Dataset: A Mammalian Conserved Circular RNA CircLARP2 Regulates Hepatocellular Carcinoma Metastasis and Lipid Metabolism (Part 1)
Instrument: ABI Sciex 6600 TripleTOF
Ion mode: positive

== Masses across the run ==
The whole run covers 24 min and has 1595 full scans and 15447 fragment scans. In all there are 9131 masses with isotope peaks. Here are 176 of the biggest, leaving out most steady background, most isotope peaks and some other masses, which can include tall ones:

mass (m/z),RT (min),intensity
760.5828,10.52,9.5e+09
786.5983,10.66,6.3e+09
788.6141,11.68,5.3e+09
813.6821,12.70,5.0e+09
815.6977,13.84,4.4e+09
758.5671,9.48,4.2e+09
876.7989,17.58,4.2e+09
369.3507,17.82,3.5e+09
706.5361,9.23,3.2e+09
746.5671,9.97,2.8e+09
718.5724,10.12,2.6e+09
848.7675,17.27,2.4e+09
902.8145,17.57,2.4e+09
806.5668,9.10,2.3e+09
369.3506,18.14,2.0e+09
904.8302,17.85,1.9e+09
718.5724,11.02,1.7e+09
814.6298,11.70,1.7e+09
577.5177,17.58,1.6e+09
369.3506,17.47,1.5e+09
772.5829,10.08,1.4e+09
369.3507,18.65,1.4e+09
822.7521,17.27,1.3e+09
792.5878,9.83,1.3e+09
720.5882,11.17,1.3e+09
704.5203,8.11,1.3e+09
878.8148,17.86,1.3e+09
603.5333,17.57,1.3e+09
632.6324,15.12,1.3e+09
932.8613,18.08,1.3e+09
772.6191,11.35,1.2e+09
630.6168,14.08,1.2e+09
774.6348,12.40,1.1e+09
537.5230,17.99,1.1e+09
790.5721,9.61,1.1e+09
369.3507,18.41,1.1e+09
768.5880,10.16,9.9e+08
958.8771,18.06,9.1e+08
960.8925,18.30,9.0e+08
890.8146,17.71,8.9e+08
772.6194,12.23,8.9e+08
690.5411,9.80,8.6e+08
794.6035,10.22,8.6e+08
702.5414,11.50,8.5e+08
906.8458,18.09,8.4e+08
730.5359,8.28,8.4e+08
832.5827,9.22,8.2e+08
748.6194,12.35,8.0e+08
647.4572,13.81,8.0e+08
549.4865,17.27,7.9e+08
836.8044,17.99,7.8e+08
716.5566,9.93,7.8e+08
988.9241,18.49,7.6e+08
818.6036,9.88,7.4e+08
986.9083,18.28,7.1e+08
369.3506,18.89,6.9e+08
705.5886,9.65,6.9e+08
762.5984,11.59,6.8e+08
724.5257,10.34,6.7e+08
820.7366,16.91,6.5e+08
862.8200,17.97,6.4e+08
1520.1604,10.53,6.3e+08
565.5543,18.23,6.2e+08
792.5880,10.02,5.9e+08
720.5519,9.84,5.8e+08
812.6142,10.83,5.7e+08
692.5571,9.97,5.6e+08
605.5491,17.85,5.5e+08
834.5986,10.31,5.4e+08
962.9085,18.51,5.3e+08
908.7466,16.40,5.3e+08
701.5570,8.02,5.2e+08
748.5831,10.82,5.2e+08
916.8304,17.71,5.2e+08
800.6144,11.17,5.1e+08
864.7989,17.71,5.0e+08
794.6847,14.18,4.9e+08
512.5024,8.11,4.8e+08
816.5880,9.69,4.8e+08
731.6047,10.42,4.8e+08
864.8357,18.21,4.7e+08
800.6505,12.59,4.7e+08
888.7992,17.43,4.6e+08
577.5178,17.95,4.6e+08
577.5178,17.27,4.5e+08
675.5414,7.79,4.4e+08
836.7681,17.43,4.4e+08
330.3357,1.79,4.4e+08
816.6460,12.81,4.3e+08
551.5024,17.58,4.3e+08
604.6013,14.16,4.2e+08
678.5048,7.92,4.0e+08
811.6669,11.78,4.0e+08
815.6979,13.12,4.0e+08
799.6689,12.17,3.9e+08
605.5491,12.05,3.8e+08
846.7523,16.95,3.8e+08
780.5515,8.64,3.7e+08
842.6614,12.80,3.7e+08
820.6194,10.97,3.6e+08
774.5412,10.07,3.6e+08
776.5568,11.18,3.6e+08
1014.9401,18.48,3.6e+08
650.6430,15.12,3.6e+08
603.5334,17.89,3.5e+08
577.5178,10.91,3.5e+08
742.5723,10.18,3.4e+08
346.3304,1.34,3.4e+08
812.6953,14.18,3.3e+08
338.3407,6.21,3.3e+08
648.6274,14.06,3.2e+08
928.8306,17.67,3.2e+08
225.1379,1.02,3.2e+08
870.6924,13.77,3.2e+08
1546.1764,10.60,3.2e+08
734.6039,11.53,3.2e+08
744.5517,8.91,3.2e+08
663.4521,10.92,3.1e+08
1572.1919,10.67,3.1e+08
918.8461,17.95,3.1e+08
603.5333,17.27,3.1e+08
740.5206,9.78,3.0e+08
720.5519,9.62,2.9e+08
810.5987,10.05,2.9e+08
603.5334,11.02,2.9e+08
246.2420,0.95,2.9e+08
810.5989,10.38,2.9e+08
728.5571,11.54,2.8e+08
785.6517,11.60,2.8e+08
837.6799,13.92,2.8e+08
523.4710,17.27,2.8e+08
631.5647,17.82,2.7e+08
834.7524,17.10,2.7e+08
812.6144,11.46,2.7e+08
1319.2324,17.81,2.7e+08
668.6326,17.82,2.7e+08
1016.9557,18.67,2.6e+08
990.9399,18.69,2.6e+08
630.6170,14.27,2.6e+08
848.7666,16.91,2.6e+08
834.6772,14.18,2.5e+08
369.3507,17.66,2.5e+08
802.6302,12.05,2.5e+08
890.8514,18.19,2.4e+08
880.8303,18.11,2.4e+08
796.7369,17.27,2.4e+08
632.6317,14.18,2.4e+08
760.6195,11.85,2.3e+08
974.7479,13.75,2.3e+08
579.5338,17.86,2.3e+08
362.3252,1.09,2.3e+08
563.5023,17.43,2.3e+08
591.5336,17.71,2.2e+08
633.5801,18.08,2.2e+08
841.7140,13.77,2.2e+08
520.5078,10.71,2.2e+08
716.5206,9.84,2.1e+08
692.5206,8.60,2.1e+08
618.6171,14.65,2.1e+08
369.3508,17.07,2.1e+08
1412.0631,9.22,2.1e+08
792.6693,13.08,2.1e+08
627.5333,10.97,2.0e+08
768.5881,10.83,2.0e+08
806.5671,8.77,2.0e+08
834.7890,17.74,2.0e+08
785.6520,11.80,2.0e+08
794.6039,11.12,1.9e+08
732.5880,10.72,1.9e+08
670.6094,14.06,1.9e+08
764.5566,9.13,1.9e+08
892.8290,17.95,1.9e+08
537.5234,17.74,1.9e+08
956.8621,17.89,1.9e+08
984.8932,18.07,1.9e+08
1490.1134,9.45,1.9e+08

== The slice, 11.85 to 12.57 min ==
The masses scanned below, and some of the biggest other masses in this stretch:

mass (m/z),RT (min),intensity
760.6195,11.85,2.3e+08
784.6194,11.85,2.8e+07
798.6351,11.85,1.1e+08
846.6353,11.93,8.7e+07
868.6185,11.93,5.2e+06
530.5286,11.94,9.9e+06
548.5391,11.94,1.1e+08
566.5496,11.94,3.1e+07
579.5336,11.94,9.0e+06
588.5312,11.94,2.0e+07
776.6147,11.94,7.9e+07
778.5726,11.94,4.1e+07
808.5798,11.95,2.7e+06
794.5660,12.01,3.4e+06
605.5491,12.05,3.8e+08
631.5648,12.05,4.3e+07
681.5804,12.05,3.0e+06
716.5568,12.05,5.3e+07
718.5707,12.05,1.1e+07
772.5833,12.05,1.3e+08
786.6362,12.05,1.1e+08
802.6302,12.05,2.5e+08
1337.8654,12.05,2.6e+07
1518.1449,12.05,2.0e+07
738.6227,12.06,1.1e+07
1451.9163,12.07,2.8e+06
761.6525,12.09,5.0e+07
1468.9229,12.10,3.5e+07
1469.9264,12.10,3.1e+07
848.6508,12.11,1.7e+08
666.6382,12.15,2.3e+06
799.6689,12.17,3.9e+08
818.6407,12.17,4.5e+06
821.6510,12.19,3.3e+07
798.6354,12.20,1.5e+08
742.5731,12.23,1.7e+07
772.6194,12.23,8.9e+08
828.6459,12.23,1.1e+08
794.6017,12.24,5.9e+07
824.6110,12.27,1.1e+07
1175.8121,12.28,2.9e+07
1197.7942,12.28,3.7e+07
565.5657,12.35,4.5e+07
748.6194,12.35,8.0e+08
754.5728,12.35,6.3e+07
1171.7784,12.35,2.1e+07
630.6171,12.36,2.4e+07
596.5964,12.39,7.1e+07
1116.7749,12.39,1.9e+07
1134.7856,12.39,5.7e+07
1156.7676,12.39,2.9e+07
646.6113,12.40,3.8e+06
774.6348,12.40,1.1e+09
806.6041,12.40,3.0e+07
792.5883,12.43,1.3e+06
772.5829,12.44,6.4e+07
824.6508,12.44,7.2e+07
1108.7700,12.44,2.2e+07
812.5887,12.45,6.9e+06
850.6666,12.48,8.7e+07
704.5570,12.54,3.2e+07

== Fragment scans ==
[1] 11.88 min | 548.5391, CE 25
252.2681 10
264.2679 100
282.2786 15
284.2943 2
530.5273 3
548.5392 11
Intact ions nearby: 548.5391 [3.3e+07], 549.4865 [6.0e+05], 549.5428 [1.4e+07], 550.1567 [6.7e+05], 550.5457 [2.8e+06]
[M+H-H2O]+ of Cer 18:1;O2/18:0, C36H71NO3 (rule-based lipid annotation).
Peaks: 548.5392 = precursor; 282.2786 = C18H36NO+; 264.2679 = C18H34N+; 252.2681 = C17H34N+

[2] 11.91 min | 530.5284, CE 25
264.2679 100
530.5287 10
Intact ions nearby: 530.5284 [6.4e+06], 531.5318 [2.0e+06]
Elutes with scan 1, and the two masses fit one molecule, C36H71NO3, as [M+H-H2O]+ there and [M+H-2H2O]+ here. The ion is then C36H68NO+.
Peaks: 530.5287 = precursor; 264.2679 = C18H34N+

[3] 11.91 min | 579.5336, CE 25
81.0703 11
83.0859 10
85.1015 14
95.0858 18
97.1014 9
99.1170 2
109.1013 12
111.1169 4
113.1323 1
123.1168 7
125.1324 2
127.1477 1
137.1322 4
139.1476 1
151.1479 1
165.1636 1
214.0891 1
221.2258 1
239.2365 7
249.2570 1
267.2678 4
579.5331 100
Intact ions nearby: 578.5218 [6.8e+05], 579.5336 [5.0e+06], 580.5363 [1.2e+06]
Ion formula C37H71O4+; adduct and structure open. (p = 0.99). Likely class: Glycerolipids.
Peaks: 579.5331 = precursor; 267.2678 = C18H35O+; 249.2570 = C18H33+; 239.2365 = C16H31O+; 221.2258 = C16H29+; 165.1636 = C12H21+; 151.1479 = C11H19+; 137.1322 = C10H17+; 125.1324 = C9H17+; 123.1168 = C9H15+; 111.1169 = C8H15+; 109.1013 = C8H13+; 99.1170 = C7H15+; 97.1014 = C7H13+; 95.0858 = C7H11+; 85.1015 = C6H13+; 83.0859 = C6H11+; 81.0703 = C6H9+

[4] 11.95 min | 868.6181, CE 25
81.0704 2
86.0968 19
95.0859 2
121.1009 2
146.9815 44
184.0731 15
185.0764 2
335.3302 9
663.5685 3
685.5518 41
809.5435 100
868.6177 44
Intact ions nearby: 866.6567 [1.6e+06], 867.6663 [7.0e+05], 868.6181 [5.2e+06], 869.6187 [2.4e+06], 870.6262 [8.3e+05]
[M+Na]+ of PC O-42:7, C50H88NO7P. This ion alone may not settle the call. (p = 0.92).
Peaks: 868.6177 = precursor; 809.5435 = C47H79NaO7P+; 335.3302 = C23H43O+; 146.9815 = C2H5NaO4P+; 86.0968 = C5H12N+

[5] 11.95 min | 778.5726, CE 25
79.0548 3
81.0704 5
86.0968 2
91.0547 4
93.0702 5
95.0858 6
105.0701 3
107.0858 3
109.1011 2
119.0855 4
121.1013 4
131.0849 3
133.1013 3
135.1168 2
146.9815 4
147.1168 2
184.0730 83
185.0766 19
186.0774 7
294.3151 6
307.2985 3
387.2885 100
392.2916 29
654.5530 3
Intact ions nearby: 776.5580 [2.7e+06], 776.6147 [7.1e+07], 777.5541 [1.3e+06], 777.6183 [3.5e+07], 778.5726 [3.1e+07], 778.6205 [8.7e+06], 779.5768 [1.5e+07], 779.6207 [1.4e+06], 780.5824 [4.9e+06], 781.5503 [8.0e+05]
Likely formula C45H80NO7P ([M+H]+, ion C45H81NO7P+). (p = 0.92). Likely class: Glycerophospholipids.
Peaks: 392.2916 = C20H43NO4P+; 387.2885 = C25H39O3+; 294.3151 = C20H40N+; 184.0730 = C5H15NO4P+; 95.0858 = C7H11+; 93.0702 = C7H9+; 81.0704 = C6H9+

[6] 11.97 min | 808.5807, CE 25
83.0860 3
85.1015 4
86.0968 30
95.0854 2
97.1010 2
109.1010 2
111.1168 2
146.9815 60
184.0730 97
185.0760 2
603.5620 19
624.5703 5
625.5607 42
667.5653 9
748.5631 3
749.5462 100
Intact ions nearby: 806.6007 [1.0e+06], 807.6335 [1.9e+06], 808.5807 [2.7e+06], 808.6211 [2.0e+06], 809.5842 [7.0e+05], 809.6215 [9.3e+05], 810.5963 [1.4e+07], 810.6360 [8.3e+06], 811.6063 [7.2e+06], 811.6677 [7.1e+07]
Ion formula C44H84NNaO8P+; adduct and structure open. (p = 0.98). Likely class: Glycerophospholipids. This ion alone may not settle the call.
Peaks: 146.9815 = C2H5NaO4P+; 86.0968 = C5H12N+; 85.1015 = C6H13+

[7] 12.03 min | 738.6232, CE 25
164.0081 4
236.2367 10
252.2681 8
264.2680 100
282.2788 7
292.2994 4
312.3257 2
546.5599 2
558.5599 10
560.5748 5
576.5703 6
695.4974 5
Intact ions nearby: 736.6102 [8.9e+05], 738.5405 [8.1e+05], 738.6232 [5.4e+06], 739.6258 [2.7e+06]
Probably HexCer 38:1;O2, C44H85NO8, as [M+H-H2O]+. (p = 0.81).
Peaks: 576.5703 = C38H74NO2+; 558.5599 = C38H72NO+; 292.2994 = C20H38N+; 282.2788 = C18H36NO+; 264.2680 = C18H34N+; 252.2681 = C17H34N+; 236.2367 = C16H30N+

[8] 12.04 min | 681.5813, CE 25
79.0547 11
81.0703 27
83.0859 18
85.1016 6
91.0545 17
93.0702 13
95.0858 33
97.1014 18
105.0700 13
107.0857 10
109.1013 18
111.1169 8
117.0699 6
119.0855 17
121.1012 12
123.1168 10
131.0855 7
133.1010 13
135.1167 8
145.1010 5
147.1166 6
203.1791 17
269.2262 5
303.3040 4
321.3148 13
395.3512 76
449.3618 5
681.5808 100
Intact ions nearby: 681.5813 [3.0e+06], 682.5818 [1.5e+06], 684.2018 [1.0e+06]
Likely formula C45H78O5 ([M+H-H2O]+, ion C45H77O4+). (p = 0.92). Likely class: Glycerolipids.
Peaks: 681.5808 = precursor; 449.3618 = C28H49O4+; 395.3512 = C25H47O3+; 321.3148 = C22H41O+; 303.3040 = C22H39+; 269.2262 = C20H29+; 203.1791 = C15H23+; 147.1166 = C11H15+; 145.1010 = C11H13+; 135.1167 = C10H15+; 133.1010 = C10H13+; 131.0855 = C10H11+; 123.1168 = C9H15+; 121.1012 = C9H13+; 119.0855 = C9H11+; 117.0699 = C9H9+; 111.1169 = C8H15+; 109.1013 = C8H13+; 107.0857 = C8H11+; 105.0700 = C8H9+; 97.1014 = C7H13+; 95.0858 = C7H11+; 93.0702 = C7H9+; 91.0545 = C7H7+; 85.1016 = C6H13+; 83.0859 = C6H11+; 81.0703 = C6H9+; 79.0547 = C6H7+

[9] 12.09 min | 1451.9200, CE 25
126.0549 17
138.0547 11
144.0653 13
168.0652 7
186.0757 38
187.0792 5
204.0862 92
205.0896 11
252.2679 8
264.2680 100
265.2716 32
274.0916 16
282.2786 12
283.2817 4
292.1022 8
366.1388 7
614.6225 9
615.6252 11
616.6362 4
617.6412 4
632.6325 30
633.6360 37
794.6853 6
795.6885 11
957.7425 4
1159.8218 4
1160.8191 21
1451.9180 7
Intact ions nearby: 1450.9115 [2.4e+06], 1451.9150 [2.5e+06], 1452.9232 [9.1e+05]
Low-mass fragments fit 168.0652 C8H10NO3+, 144.0653 C6H10NO3+, 138.0547 C7H8NO2+, 126.0549 C6H8NO2+. No confident formula. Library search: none.

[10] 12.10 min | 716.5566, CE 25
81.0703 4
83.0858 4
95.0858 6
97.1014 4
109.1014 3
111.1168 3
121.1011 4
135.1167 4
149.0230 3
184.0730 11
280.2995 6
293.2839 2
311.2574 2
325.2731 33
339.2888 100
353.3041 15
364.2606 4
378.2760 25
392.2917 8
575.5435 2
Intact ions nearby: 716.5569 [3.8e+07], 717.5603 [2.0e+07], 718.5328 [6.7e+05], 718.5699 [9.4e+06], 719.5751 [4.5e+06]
Likely formula C40H78NO7P ([M+H]+, ion C40H79NO7P+). (p = 0.98). Likely class: Glycerophospholipids.
Peaks: 392.2917 = C20H43NO4P+; 378.2760 = C19H41NO4P+; 353.3041 = C22H41O3+; 339.2888 = C21H39O3+; 325.2731 = C20H37O3+; 280.2995 = C19H38N+; 184.0730 = C5H15NO4P+; 135.1167 = C10H15+; 121.1011 = C9H13+; 95.0858 = C7H11+; 83.0858 = C6H11+; 81.0703 = C6H9+

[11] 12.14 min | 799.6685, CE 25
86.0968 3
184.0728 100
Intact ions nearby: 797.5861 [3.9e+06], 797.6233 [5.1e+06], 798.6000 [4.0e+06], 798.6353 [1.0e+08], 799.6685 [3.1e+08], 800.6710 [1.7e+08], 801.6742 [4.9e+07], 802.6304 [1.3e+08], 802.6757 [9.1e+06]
[M+H]+ of SM 41:2;O2, C46H91N2O6P. (p = 0.99).
Peaks: 184.0728 = C5H15NO4P+

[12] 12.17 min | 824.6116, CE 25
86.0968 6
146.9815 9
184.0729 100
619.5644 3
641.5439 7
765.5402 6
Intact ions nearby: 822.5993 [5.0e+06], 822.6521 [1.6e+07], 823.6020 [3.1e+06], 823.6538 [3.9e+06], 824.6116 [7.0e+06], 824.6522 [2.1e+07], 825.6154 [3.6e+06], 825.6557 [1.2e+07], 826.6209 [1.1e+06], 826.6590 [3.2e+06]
Likely formula C47H86NO8P ([M+H]+, ion C47H87NO8P+). (p = 0.98). Likely class: Glycerophospholipids.
Peaks: 184.0729 = C5H15NO4P+; 86.0968 = C5H12N+

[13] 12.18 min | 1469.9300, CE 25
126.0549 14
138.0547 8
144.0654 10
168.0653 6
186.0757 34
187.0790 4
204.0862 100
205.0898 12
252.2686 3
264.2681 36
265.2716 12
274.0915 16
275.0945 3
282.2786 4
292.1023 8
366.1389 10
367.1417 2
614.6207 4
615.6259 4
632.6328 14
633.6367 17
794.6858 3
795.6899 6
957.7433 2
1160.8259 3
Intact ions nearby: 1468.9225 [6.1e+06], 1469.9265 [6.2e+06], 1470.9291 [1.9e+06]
[M+H]+ of C73H133N3O26; a weak lead is GM2 d18:1/24:0, CCCCCCCCCCCCCC=CC(O)C(COC1OC(CO)C(OC2OC(CO)C(OC3OC(CO)C(O)C(O)C3NC(C)=O)C(OC3(C(=O)O)CC(O)C(NC(C)=O)C(C(O)C(O)CO)O3)C2O)C(O)C1O)NC(=O)CCCCCCCCCCCCCCCCCCCCCCC or something close to it. (p = 0.52) Likely class: Sphingolipids. The selected precursor is its M+1 isotope peak.

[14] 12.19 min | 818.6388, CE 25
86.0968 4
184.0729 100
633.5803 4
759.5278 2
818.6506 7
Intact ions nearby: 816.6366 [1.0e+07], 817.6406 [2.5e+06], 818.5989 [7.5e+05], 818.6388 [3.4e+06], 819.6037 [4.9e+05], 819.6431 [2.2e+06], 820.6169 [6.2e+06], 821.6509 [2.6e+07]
Ion formula C47H90NNaO6P+; adduct and structure open. This ion alone may not settle the call. (p = 0.95).
Peaks: 86.0968 = C5H12N+

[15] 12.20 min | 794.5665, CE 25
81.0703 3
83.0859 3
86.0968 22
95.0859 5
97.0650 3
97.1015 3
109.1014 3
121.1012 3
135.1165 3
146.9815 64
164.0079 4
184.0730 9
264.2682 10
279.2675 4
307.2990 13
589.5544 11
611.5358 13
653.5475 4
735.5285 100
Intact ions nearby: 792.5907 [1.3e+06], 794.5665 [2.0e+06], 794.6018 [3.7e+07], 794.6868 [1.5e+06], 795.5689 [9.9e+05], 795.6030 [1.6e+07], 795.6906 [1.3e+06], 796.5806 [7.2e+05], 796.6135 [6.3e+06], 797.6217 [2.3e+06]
Best ion formula, uncertain: C43H82NNaO8P+.
Peaks: 735.5285 = C41H77NaO7P+; 611.5358 = C39H72NaO3+; 307.2990 = C21H39O+; 279.2675 = C19H35O+; 264.2682 = C18H34N+; 146.9815 = C2H5NaO4P+; 95.0859 = C7H11+; 86.0968 = C5H12N+

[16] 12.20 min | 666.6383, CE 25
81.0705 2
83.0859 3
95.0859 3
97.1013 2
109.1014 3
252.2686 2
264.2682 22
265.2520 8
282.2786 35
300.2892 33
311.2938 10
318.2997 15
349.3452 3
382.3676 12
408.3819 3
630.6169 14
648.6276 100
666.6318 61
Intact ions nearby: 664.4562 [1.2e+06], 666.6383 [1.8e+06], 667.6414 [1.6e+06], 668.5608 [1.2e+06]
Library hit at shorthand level: Cer 42:1;O3 | C42H83NO4 | [M+H]+. Belongs to ceramide.
Peaks: 648.6276 = C42H82NO3+; 630.6169 = C42H80NO2+; 318.2997 = C18H40NO3+; 300.2892 = C18H38NO2+; 282.2786 = C18H36NO+; 265.2520 = C18H33O+; 264.2682 = C18H34N+; 252.2686 = C17H34N+; 109.1014 = C8H13+; 97.1013 = C7H13+; 95.0859 = C7H11+

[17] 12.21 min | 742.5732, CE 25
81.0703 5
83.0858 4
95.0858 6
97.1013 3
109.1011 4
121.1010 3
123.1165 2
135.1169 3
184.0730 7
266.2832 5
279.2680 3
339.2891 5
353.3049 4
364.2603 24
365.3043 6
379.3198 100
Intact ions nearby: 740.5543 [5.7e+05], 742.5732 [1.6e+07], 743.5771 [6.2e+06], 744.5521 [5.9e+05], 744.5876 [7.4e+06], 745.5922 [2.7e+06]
Likely formula C42H80NO7P ([M+H]+, ion C42H81NO7P+). (p = 0.94). Likely class: Glycerophospholipids.
Peaks: 379.3198 = C24H43O3+; 365.3043 = C23H41O3+; 364.2603 = C18H39NO4P+; 353.3049 = C22H41O3+; 339.2891 = C21H39O3+; 184.0730 = C5H15NO4P+; 95.0858 = C7H11+; 83.0858 = C6H11+; 81.0703 = C6H9+

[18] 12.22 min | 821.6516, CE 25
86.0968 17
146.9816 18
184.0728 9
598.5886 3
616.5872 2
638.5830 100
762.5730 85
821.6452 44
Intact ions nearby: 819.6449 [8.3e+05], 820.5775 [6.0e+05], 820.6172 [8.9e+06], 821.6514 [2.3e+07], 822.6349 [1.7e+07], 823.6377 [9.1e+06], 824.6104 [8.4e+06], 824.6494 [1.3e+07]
Elutes with scan 11, and together they fit one molecule, C46H91N2O6P, as [M+H]+ there and [M+Na]+ here. So this ion is probably C46H91N2NaO6P+.
Peaks: 821.6452 = precursor; 638.5830 = C41H77NNaO2+; 146.9816 = C2H5NaO4P+; 86.0968 = C5H12N+

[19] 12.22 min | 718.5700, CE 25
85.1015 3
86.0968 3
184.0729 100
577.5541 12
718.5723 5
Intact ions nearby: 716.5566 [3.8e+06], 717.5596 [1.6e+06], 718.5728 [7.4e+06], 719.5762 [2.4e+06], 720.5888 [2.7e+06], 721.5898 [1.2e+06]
Ion formula C40H81NO7P+; adduct and structure open. (p = 0.98). Likely class: Glycerophospholipids.
Peaks: 718.5723 = precursor; 577.5541 = C38H73O3+; 184.0729 = C5H15NO4P+

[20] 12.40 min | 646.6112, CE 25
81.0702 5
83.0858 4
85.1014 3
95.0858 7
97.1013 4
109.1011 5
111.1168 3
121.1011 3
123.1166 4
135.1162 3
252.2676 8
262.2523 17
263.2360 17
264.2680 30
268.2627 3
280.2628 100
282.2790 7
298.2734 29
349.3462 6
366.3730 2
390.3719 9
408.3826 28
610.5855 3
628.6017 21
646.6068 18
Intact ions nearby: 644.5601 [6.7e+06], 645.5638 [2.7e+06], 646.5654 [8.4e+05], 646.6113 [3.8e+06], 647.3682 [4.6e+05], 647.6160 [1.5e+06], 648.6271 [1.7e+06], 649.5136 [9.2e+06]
Cer 42:3;O2, C42H79NO3, [M+H]+; ceramide by its class-specific fragments. Only the total of carbons and double bonds is known.
Peaks: 646.6068 = precursor; 628.6017 = C42H78NO2+; 408.3826 = C26H50NO2+; 349.3462 = C24H45O+; 298.2734 = C18H36NO2+; 282.2790 = C18H36NO+; 280.2628 = C18H34NO+; 264.2680 = C18H34N+; 262.2523 = C18H32N+; 109.1011 = C8H13+; 97.1013 = C7H13+; 95.0858 = C7H11+; 81.0702 = C6H9+

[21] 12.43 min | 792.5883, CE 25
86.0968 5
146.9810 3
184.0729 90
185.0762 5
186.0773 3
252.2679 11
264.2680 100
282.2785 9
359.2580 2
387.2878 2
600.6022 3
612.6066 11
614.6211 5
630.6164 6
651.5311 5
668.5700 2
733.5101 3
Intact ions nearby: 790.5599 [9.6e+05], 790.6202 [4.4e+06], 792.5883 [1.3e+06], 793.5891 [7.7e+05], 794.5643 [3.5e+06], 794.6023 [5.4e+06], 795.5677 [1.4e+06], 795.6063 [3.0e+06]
Probably PC O-38:6, C46H82NO7P, as [M+H]+. (p = 0.70).
Peaks: 651.5311 = C36H76O7P+; 612.6066 = C42H78NO+; 282.2785 = C18H36NO+; 264.2680 = C18H34N+; 252.2679 = C17H34N+; 184.0729 = C5H15NO4P+; 86.0968 = C5H12N+

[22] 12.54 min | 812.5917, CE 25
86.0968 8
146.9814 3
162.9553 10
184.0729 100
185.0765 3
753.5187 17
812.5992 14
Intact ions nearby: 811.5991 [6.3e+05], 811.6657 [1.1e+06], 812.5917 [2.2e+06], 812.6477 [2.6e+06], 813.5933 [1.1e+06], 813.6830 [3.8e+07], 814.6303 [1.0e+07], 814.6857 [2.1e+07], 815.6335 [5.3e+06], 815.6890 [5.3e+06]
Probably PC O-36:1, C44H88NO7P, as [M+K]+. This ion alone may not settle the call. (p = 0.90) The spectrum may be mixed.
Peaks: 812.5992 = precursor; 753.5187 = C41H79KO7P+; 162.9553 = C2H5KO4P+; 86.0968 = C5H12N+

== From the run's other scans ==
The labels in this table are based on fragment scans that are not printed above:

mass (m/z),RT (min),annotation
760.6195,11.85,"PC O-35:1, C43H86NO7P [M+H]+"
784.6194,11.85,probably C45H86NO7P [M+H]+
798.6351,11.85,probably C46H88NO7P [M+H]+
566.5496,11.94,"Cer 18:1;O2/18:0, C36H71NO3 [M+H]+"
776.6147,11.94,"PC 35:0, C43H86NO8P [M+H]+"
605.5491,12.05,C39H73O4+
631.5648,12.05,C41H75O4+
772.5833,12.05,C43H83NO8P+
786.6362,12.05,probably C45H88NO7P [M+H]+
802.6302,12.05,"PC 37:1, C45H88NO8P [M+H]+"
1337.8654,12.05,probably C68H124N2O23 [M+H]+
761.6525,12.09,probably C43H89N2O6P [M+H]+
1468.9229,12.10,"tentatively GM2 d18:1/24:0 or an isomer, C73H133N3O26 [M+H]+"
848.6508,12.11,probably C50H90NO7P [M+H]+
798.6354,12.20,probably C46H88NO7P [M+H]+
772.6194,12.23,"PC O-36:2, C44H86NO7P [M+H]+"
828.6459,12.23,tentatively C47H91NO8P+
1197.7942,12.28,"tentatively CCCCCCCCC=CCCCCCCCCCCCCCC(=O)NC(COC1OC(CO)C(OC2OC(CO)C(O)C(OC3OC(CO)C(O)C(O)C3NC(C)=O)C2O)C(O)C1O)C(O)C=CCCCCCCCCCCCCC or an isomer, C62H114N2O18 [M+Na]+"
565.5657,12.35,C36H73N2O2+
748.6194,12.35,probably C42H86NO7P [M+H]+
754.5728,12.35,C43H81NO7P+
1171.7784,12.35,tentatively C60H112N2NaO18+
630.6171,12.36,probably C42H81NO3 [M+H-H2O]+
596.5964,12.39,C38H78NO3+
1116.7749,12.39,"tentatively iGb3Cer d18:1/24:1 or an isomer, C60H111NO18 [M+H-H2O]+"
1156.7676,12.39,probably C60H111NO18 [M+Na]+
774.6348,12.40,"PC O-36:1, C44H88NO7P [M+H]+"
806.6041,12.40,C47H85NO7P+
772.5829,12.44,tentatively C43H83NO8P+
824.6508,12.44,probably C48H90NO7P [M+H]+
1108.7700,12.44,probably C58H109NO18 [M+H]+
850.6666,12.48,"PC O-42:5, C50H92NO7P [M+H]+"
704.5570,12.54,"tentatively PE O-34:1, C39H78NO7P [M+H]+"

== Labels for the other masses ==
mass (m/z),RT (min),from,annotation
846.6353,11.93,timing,probably [M+H]+ of the molecule that gives 868.6185 (likely PC O-42:7)
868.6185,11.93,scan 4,"likely PC O-42:7, C50H88NO7P [M+Na]+"
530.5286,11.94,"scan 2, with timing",probably [M+H-2H2O]+ of the molecule that gives 566.5496 (Cer 18:1;O2/18:0)
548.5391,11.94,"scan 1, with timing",probably [M+H-H2O]+ of the molecule that gives 566.5496 (Cer 18:1;O2/18:0)
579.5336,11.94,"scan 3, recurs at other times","C37H71O4+ (perhaps background, or a peak's tail)"
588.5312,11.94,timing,probably [M+Na]+ of the molecule that gives 566.5496 (Cer 18:1;O2/18:0)
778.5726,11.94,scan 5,probably C45H80NO7P [M+H]+
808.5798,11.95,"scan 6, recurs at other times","probably C44H84NNaO8P+ (perhaps background, or a peak's tail)"
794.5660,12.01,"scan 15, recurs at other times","tentatively C43H82NNaO8P+ (perhaps background, or a peak's tail)"
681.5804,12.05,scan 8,probably C45H78O5 [M+H-H2O]+
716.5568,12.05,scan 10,probably C40H78NO7P [M+H]+
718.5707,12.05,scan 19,C40H81NO7P+
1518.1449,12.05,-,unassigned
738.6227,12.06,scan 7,"likely HexCer 38:1;O2, C44H85NO8 [M+H-H2O]+"
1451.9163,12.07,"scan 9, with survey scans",probably an isotope peak of 1450.9131
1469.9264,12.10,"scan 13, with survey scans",probably an isotope peak of 1468.9229
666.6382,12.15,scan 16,"putatively Cer 42:1;O3, C42H83NO4 [M+H]+"
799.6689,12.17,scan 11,"SM 41:2;O2, C46H91N2O6P [M+H]+"
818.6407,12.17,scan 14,probably C47H90NNaO6P+
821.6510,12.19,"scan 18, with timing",probably [M+Na]+ of the molecule that gives 799.6689 (SM 41:2;O2)
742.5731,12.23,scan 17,probably C42H80NO7P [M+H]+
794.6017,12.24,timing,probably [M+Na]+ of the molecule that gives 772.6194 (PC O-36:2)
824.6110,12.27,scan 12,probably C47H86NO8P [M+H]+
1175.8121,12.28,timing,probably [M+H]+ of the molecule that gives 1197.7942 (C62H114N2O18)
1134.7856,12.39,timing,probably [M+H]+ of the molecule that gives 1116.7749 (tentatively iGb3Cer d18:1/24:1 or an isomer)
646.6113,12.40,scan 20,"Cer 42:3;O2, C42H79NO3 [M+H]+"
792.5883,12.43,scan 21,"likely PC O-38:6, C46H82NO7P [M+H]+"
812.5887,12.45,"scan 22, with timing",probably [M+K]+ of the molecule that gives 774.6348 (PC O-36:1)

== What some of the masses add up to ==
- At 11.93 min, 2 masses probably come from one molecule, likely PC O-42:7 (C50H88NO7P): 868.6185 [M+Na]+ and 846.6353 [M+H]+.
- At 11.94 min, 4 masses probably come from one molecule, Cer 18:1;O2/18:0 (C36H71NO3): 566.5496 [M+H]+, 588.5312 [M+Na]+, 548.5391 [M+H-H2O]+ and 530.5286 [M+H-2H2O]+.
- At 12.17 min, 2 masses probably come from one molecule, SM 41:2;O2 (C46H91N2O6P): 799.6689 [M+H]+ and 821.6510 [M+Na]+.
- At 12.23 min, 2 masses probably come from one molecule, PC O-36:2 (C44H86NO7P): 772.6194 [M+H]+ and 794.6017 [M+Na]+.
- At 12.28 min, 2 masses probably come from one molecule, tentatively CCCCCCCCC=CCCCCCCCCCCCCCC(=O)NC(COC1OC(CO)C(OC2OC(CO)C(O)C(OC3OC(CO)C(O)C(O)C3NC(C)=O)C2O)C(O)C1O)C(O)C=CCCCCCCCCCCCCC or an isomer (C62H114N2O18): 1197.7942 [M+Na]+ and 1175.8121 [M+H]+.
- At 12.39 min, 2 masses probably come from one molecule, tentatively iGb3Cer d18:1/24:1 or an isomer (C60H111NO18): 1116.7749 [M+H-H2O]+ and 1134.7856 [M+H]+.
- At 12.40 min, 2 masses probably come from one molecule, PC O-36:1 (C44H88NO7P): 774.6348 [M+H]+ and 812.5887 [M+K]+.